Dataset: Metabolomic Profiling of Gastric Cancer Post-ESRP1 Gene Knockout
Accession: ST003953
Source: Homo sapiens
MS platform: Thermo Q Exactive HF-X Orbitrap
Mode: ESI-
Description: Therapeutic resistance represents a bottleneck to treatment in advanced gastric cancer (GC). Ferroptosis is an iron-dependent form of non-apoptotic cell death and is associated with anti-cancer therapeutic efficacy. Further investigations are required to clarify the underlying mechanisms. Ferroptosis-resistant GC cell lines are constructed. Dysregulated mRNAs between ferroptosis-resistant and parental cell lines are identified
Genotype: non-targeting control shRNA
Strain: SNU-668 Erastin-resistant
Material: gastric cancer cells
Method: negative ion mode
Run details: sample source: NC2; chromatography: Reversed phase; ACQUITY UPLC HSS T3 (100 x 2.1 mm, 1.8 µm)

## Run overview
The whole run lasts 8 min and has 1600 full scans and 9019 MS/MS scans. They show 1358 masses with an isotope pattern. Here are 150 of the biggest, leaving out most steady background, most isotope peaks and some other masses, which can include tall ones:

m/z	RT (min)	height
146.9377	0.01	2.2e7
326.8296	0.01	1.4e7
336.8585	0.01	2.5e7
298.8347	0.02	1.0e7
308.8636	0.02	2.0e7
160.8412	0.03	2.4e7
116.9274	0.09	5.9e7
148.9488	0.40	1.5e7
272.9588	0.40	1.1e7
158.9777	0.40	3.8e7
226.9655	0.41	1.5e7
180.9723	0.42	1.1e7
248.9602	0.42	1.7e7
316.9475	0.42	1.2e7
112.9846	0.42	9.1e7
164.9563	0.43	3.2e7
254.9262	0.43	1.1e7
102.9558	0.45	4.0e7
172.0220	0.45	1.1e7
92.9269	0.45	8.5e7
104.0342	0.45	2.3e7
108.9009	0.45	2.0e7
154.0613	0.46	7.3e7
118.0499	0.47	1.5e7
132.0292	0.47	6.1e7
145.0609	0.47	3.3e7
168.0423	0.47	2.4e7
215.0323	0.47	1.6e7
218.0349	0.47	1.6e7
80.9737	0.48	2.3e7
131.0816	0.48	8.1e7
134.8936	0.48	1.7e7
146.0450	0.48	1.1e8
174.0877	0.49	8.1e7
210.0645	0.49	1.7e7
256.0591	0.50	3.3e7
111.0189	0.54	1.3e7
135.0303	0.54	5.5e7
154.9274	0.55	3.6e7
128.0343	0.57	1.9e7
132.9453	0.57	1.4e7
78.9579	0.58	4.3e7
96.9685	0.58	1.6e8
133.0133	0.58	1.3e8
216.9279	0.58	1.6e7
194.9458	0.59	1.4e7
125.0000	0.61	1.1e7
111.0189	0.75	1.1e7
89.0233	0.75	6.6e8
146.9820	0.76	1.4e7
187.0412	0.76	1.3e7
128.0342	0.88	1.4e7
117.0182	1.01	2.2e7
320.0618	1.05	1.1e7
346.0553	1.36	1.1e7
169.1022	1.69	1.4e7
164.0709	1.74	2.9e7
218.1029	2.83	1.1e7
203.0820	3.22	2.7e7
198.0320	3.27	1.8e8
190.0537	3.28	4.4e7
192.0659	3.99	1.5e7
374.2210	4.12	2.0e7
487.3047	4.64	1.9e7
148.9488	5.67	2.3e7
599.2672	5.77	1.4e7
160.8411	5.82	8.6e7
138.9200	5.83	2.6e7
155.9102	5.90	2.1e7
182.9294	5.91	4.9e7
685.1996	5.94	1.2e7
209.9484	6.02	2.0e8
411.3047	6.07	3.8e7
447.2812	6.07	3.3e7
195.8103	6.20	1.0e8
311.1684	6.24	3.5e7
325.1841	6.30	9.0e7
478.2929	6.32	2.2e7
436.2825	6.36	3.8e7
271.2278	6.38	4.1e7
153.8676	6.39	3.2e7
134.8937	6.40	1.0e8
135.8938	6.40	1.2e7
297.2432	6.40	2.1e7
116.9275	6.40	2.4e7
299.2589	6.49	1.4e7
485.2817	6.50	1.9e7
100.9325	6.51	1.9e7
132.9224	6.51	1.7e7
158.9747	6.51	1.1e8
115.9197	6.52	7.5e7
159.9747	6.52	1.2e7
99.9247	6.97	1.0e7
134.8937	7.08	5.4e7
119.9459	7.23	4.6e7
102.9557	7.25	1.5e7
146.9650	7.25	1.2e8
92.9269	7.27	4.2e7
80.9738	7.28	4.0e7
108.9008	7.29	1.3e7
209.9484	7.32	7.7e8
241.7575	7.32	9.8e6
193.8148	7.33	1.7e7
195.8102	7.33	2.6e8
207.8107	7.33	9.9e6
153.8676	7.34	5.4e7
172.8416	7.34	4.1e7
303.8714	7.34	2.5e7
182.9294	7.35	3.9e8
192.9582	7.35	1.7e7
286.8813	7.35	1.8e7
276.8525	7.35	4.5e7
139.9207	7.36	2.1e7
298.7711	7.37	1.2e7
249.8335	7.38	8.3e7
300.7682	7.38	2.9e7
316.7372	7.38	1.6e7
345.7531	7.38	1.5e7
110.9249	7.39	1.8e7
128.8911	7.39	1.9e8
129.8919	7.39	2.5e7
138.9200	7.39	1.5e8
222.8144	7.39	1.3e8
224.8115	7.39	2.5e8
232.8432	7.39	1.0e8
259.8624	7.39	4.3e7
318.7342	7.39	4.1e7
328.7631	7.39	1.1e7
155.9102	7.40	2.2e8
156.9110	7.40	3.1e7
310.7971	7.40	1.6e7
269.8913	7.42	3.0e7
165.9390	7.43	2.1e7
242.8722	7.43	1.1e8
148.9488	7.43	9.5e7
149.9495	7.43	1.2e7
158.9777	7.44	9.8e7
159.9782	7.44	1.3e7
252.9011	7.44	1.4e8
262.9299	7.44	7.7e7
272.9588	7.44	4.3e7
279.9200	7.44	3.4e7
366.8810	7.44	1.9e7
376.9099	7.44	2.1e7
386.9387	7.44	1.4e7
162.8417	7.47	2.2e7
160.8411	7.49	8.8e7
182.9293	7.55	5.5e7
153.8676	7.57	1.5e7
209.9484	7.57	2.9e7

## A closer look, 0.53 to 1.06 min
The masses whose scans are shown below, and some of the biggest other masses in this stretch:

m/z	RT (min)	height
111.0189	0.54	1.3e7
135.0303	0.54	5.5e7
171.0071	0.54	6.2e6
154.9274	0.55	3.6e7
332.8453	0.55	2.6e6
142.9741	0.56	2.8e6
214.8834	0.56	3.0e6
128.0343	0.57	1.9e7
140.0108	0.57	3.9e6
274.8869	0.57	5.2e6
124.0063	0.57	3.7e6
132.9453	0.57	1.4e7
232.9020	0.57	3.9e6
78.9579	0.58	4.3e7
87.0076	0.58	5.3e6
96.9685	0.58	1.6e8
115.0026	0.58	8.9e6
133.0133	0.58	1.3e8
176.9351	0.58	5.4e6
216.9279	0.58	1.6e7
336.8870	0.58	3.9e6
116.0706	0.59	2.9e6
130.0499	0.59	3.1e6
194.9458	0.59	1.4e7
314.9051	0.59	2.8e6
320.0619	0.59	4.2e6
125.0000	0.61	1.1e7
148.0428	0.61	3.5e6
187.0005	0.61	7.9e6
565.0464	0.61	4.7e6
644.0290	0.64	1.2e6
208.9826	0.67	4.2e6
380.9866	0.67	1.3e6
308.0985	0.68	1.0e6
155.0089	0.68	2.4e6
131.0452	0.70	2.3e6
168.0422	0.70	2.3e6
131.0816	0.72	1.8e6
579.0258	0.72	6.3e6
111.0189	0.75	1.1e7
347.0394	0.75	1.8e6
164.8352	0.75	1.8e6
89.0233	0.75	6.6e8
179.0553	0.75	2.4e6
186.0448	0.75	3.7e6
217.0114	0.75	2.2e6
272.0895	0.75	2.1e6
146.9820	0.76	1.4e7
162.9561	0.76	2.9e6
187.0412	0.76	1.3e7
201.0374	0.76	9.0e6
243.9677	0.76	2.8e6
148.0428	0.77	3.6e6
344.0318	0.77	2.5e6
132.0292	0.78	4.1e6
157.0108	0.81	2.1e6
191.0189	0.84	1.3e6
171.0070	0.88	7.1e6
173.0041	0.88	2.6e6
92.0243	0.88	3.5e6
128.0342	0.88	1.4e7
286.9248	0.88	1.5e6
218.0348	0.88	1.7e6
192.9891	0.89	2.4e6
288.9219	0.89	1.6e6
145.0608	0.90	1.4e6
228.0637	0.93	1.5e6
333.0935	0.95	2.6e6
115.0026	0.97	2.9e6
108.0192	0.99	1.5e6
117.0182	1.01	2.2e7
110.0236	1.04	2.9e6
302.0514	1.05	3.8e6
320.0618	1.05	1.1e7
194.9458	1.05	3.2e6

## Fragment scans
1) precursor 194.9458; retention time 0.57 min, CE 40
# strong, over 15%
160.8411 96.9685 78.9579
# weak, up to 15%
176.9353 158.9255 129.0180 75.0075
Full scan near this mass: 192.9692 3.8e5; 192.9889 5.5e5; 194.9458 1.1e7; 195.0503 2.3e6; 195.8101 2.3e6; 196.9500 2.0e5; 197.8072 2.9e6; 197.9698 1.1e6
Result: Likely inorganic or metal-containing ion.

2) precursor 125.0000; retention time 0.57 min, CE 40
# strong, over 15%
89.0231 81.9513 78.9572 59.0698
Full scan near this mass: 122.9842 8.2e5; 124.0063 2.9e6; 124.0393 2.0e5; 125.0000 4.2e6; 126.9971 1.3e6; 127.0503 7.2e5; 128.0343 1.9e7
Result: Likely inorganic or metal-containing ion. A better scan would help confirm this.

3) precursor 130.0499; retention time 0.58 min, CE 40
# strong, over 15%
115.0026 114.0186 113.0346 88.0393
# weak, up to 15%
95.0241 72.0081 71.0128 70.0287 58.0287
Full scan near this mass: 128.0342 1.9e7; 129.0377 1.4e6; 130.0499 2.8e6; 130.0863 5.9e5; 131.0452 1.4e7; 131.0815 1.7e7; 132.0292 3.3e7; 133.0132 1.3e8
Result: Mass differences fit C2H2O to 88.0393. C5H8NO3-; most likely C5H9NO3 as [M-H]-. No structure assigned.
Candidates for C5H9NO3 [M-H]-, with the chance of each:
- N-acetylalanine, CC(=O)NC(C)C(=O)O (0.45)
- 2-(1-hydroxyethenylamino)propanoic acid, C=C(O)NC(C)C(=O)O (0.04)
- something else (0.51)

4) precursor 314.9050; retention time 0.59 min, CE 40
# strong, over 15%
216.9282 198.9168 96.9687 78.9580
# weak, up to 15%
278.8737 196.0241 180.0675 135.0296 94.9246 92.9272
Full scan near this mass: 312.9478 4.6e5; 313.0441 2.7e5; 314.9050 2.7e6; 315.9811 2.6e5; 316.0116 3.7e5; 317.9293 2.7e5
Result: Likely inorganic or metal-containing ion.

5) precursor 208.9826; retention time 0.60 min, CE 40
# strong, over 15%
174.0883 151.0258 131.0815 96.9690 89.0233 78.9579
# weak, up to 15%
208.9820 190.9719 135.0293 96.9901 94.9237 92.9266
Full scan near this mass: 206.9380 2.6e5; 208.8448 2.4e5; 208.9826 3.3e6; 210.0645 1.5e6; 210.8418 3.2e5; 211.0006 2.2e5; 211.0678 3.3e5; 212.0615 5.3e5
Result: Unknown.

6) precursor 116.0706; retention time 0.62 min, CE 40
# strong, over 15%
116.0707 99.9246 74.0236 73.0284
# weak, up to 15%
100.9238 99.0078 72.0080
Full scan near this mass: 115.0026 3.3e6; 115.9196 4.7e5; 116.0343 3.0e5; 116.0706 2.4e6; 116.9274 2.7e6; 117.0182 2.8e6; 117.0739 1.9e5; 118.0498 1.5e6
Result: Mass differences fit C3H6 to 74.0236. C5H10NO2-; most likely C5H11NO2 as [M-H]-. No structure assigned.

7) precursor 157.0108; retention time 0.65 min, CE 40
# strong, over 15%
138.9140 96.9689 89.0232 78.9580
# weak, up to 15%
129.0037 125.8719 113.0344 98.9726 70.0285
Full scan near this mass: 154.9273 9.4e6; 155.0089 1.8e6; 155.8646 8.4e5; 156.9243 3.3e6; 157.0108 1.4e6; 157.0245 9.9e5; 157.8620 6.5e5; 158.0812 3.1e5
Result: No annotation. The spectrum may be mixed.

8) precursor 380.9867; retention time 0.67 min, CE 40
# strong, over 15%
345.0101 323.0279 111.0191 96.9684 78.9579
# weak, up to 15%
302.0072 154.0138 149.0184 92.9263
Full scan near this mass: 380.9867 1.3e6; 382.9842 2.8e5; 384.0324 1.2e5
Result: Not annotated.

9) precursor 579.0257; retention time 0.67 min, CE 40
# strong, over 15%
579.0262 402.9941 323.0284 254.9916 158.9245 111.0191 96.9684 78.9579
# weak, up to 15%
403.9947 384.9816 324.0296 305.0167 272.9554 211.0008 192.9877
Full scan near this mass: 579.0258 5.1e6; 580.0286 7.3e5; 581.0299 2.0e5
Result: Likely Uridine 5'-diphosphoglucuronic acid, O=C(O)C1OC(OP(=O)(O)OP(=O)(O)OCC2OC(n3ccc(=O)[nH]c3=O)C(O)C2O)C(O)C(O)C1O or a close isomer (C15H22N2O18P2, [M-H]-). Likely class: Pyrimidine nucleotides.

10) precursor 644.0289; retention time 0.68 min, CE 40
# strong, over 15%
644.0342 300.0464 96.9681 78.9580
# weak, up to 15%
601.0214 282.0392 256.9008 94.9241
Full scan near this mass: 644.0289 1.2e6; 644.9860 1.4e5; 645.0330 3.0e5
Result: Likely inorganic or metal-containing ion.

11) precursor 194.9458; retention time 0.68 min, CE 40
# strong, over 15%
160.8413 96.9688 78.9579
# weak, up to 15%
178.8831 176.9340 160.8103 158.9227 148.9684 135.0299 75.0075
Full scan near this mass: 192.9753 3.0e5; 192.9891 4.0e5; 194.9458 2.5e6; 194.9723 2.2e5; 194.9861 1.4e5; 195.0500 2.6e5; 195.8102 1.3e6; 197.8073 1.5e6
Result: Likely inorganic or metal-containing ion.

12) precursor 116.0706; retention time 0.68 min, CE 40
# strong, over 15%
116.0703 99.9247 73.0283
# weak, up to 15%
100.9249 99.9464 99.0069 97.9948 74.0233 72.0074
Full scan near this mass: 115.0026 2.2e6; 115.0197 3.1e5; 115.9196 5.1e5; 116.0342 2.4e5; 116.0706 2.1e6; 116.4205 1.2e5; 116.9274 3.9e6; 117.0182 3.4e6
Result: Mass differences fit C3H6 to 74.0233. C5H10NO2-; most likely C5H11NO2 as [M-H]-. No structure assigned.

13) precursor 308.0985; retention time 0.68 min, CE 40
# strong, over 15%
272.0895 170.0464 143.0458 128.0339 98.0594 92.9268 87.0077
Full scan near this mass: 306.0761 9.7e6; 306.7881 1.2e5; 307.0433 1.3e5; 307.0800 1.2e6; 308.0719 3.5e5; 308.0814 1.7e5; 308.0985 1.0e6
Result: Mass differences fit C6H12O6 to 128.0339. Tentatively Aceneuramic acid, CC(=O)NC(C(O)CC(=O)C(=O)O)C(O)C(O)C(O)CO or a related isomer (C11H19NO9, [M-H]-).

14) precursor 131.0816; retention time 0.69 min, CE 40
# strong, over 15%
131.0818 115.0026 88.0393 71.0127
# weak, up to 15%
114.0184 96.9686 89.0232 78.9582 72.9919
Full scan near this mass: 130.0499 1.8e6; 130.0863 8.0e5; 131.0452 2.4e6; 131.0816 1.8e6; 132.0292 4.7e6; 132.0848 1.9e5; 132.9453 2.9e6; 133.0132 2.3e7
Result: C5H11N2O2-; most likely C5H12N2O2 as [M-H]-. No structure assigned. Much of the strong signal is not assigned to this ion. The spectrum may be mixed.

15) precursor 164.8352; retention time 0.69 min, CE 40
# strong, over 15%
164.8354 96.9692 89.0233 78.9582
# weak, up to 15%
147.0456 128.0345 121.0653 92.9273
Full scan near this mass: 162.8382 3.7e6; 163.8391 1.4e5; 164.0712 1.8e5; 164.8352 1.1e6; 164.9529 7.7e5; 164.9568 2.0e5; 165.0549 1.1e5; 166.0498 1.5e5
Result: Likely inorganic or metal-containing ion. A better scan would help confirm this. The spectrum may be mixed.

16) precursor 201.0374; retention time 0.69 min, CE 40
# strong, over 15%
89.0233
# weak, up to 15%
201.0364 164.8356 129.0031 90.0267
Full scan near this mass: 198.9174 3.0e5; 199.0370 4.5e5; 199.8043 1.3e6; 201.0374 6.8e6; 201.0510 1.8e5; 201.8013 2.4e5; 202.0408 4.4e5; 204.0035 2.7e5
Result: Ion formula probably C6H10NaO6-. This ion alone may not settle the call.

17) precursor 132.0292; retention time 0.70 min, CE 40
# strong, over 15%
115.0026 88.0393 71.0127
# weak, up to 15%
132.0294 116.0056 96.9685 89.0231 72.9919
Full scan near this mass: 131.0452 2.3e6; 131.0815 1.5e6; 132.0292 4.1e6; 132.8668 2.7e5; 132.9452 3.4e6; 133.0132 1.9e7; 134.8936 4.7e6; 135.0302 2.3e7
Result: Mass differences fit NH3 to 115.0026, CO2 to 88.0393. Tentatively Aspartic acid, NC(CC(=O)O)C(=O)O or a related isomer (C4H7NO4, [M-H]-).
Candidates for C4H7NO4 [M-H]-, with the chance of each:
- Aspartic acid, NC(CC(=O)O)C(=O)O (0.48)
- 4-amino-2-hydroxy-4-oxobutanoic acid, NC(=O)CC(O)C(=O)O (0.09)
- something else (0.43)

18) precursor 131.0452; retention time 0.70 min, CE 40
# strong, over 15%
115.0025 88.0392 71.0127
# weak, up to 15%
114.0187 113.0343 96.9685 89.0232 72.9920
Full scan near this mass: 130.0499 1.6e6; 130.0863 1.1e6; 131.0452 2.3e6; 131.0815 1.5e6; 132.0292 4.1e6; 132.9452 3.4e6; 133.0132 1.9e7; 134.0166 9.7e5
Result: Mass differences fit HNCO to 88.0392.

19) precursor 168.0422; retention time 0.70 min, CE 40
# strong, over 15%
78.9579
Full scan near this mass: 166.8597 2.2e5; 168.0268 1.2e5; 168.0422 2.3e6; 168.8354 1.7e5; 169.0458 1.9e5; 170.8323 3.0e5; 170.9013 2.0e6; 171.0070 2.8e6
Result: Tentatively Demanyl phosphate, CN(C)CCOP(=O)(O)O (C4H12NO4P, [M-H]-). Likely class: Organic phosphoric acids and derivatives.
Candidates for C4H12NO4P [M-H]-, with the chance of each:
- Demanyl phosphate, CN(C)CCOP(=O)(O)O (0.67)
- something else (0.33)

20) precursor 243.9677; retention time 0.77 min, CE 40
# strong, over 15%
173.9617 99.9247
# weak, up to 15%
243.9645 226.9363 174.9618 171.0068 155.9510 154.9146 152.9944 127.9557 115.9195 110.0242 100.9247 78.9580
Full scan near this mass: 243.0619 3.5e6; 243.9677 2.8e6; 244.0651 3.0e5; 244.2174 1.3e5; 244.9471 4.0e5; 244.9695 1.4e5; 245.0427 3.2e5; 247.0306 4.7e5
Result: Likely inorganic or metal-containing ion.

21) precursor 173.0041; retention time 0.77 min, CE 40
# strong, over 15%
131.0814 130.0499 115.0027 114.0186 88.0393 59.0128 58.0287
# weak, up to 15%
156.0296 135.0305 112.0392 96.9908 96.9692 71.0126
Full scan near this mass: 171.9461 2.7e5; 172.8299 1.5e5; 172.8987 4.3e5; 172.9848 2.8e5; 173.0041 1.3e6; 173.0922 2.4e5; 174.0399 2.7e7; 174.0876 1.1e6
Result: Unknown.

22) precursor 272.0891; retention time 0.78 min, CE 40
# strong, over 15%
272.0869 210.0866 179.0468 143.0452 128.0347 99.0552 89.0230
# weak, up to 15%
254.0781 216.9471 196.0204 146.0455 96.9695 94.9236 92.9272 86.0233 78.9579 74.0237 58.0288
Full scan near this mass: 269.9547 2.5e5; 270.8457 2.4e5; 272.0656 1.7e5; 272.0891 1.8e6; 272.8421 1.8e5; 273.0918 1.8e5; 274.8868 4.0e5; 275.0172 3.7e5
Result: Mass differences fit H2O to 254.0781, C5H7NO3 to 143.0452.

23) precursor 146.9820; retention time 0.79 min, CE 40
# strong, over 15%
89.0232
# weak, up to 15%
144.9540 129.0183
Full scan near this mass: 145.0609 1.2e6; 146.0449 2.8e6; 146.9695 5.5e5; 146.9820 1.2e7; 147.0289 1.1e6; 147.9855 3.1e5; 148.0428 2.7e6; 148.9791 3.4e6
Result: Unknown.

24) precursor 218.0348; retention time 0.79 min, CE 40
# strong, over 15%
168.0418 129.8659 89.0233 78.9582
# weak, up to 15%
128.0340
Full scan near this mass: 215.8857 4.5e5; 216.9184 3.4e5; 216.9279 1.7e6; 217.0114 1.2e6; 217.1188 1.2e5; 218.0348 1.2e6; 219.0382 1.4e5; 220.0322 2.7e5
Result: Formula candidates: C4H14NO5P2- 0.13.

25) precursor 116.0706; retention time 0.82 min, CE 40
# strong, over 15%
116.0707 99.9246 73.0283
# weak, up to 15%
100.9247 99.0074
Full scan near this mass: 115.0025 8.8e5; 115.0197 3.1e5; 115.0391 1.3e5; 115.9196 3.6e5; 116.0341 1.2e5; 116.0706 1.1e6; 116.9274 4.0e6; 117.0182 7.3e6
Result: C5H10NO2-; most likely C5H11NO2 as [M-H]-. No structure assigned.

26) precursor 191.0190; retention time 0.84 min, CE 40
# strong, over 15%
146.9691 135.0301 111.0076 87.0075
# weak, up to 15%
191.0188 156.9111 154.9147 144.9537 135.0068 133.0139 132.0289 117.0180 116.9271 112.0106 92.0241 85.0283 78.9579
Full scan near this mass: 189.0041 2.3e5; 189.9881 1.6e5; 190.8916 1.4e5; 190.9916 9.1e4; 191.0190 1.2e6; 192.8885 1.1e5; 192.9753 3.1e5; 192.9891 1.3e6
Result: Composition C6H7O7-; not identified further.

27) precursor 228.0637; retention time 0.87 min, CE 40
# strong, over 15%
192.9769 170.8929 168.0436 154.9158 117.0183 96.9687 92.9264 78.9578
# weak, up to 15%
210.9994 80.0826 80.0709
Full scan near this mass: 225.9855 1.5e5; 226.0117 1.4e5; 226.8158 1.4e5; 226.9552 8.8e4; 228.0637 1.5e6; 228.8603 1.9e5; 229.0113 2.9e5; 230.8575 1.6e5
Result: Ion formula probably C6H15NO6P-. This ion alone may not settle the call.

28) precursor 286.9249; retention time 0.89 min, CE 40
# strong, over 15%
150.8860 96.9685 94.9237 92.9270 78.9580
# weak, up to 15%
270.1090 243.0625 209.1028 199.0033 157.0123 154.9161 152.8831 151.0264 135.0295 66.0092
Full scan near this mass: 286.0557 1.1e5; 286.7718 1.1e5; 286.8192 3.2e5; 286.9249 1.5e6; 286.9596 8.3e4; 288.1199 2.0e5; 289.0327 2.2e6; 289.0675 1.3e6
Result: Likely inorganic or metal-containing ion.

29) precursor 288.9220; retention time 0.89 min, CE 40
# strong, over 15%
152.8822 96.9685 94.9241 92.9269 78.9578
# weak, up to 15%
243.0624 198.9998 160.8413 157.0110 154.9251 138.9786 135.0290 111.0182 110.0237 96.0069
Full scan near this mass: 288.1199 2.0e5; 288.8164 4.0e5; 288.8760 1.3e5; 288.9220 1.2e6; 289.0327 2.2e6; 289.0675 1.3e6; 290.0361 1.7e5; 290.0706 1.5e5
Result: Likely inorganic or metal-containing ion. The spectrum may be mixed.

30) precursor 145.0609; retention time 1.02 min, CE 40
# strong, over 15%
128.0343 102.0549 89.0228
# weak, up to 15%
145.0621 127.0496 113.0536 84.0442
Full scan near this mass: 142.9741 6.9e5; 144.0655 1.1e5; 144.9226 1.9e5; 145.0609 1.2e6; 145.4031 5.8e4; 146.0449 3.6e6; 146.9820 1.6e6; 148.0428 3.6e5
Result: Mass differences fit NH3 to 128.0343, H2O to 127.0496, HNCO to 102.0549. C5H9N2O3-; most likely C5H10N2O3 as [M-H]-. No structure assigned.

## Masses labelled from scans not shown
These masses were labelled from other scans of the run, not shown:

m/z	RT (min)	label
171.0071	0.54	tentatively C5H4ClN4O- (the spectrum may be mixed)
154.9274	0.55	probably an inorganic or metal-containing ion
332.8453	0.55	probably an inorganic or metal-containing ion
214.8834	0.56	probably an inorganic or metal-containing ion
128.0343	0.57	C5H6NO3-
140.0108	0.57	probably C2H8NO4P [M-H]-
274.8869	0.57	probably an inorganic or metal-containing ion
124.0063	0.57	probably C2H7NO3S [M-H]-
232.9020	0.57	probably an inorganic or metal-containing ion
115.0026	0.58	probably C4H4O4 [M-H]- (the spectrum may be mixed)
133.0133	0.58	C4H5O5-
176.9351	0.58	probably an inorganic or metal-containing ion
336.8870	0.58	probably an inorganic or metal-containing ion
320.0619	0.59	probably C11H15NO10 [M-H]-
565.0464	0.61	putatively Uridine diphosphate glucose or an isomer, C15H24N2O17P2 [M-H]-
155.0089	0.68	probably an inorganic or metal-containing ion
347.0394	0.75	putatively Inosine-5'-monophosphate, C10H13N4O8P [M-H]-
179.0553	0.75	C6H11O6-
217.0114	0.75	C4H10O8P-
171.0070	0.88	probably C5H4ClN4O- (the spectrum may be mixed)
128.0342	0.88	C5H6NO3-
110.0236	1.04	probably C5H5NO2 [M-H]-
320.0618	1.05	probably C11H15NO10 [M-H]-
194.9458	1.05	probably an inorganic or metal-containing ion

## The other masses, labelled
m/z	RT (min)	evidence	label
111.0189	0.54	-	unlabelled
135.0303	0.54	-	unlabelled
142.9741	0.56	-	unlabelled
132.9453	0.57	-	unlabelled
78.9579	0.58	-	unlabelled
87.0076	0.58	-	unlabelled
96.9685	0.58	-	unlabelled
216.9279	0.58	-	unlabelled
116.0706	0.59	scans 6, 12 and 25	probably C5H11NO2 [M-H]-
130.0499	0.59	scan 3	probably C5H9NO3 [M-H]-
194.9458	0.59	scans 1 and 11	probably an inorganic or metal-containing ion
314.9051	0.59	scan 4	probably an inorganic or metal-containing ion
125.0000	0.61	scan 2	probably an inorganic or metal-containing ion
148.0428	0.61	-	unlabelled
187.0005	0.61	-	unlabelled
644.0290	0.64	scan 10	probably an inorganic or metal-containing ion
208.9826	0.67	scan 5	unlabelled
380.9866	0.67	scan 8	unlabelled
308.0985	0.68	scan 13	tentatively Aceneuramic acid or an isomer, C11H19NO9 [M-H]-
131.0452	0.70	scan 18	unlabelled
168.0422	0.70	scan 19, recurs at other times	tentatively Demanyl phosphate, C4H12NO4P [M-H]- (perhaps background, or a peak's tail)
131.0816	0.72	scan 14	probably C5H12N2O2 [M-H]- (the spectrum may be mixed)
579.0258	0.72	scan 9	likely Uridine 5'-diphosphoglucuronic acid or an isomer, C15H22N2O18P2 [M-H]-
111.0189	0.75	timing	probably an in-source fragment of the molecule that gives 579.0258 (likely Uridine 5'-diphosphoglucuronic acid or an isomer)
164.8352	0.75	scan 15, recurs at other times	probably an inorganic or metal-containing ion (perhaps background, or a peak's tail)
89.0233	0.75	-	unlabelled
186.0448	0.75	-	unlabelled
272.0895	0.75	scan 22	unlabelled
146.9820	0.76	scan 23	unlabelled
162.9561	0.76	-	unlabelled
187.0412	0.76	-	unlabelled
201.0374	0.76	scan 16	tentatively C6H10NaO6-
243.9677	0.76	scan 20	probably an inorganic or metal-containing ion
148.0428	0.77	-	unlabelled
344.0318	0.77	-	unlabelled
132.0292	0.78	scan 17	tentatively Aspartic acid or an isomer, C4H7NO4 [M-H]-
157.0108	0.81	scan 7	unlabelled
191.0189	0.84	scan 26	probably C6H7O7-
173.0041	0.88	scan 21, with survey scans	probably an isotope peak of 171.0070
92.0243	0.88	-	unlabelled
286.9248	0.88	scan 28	probably an inorganic or metal-containing ion
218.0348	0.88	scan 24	unlabelled
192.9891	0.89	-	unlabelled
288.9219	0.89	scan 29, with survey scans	probably an isotope peak of 286.9248
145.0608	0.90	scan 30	probably C5H10N2O3 [M-H]-
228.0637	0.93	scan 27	tentatively C6H15NO6P-
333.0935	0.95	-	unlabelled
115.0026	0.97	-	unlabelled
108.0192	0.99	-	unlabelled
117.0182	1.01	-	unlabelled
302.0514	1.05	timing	probably [M-H-H2O]- of the molecule that gives 320.0618 (C11H15NO10)

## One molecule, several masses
- At 0.72 min, 2 masses probably come from one molecule, likely Uridine 5'-diphosphoglucuronic acid or an isomer (C15H22N2O18P2): 579.0258 [M-H]- and 111.0189 fragment.
- At 1.05 min, 2 masses probably come from one molecule, C11H15NO10: 320.0618 [M-H]- and 302.0514 [M-H-H2O]-.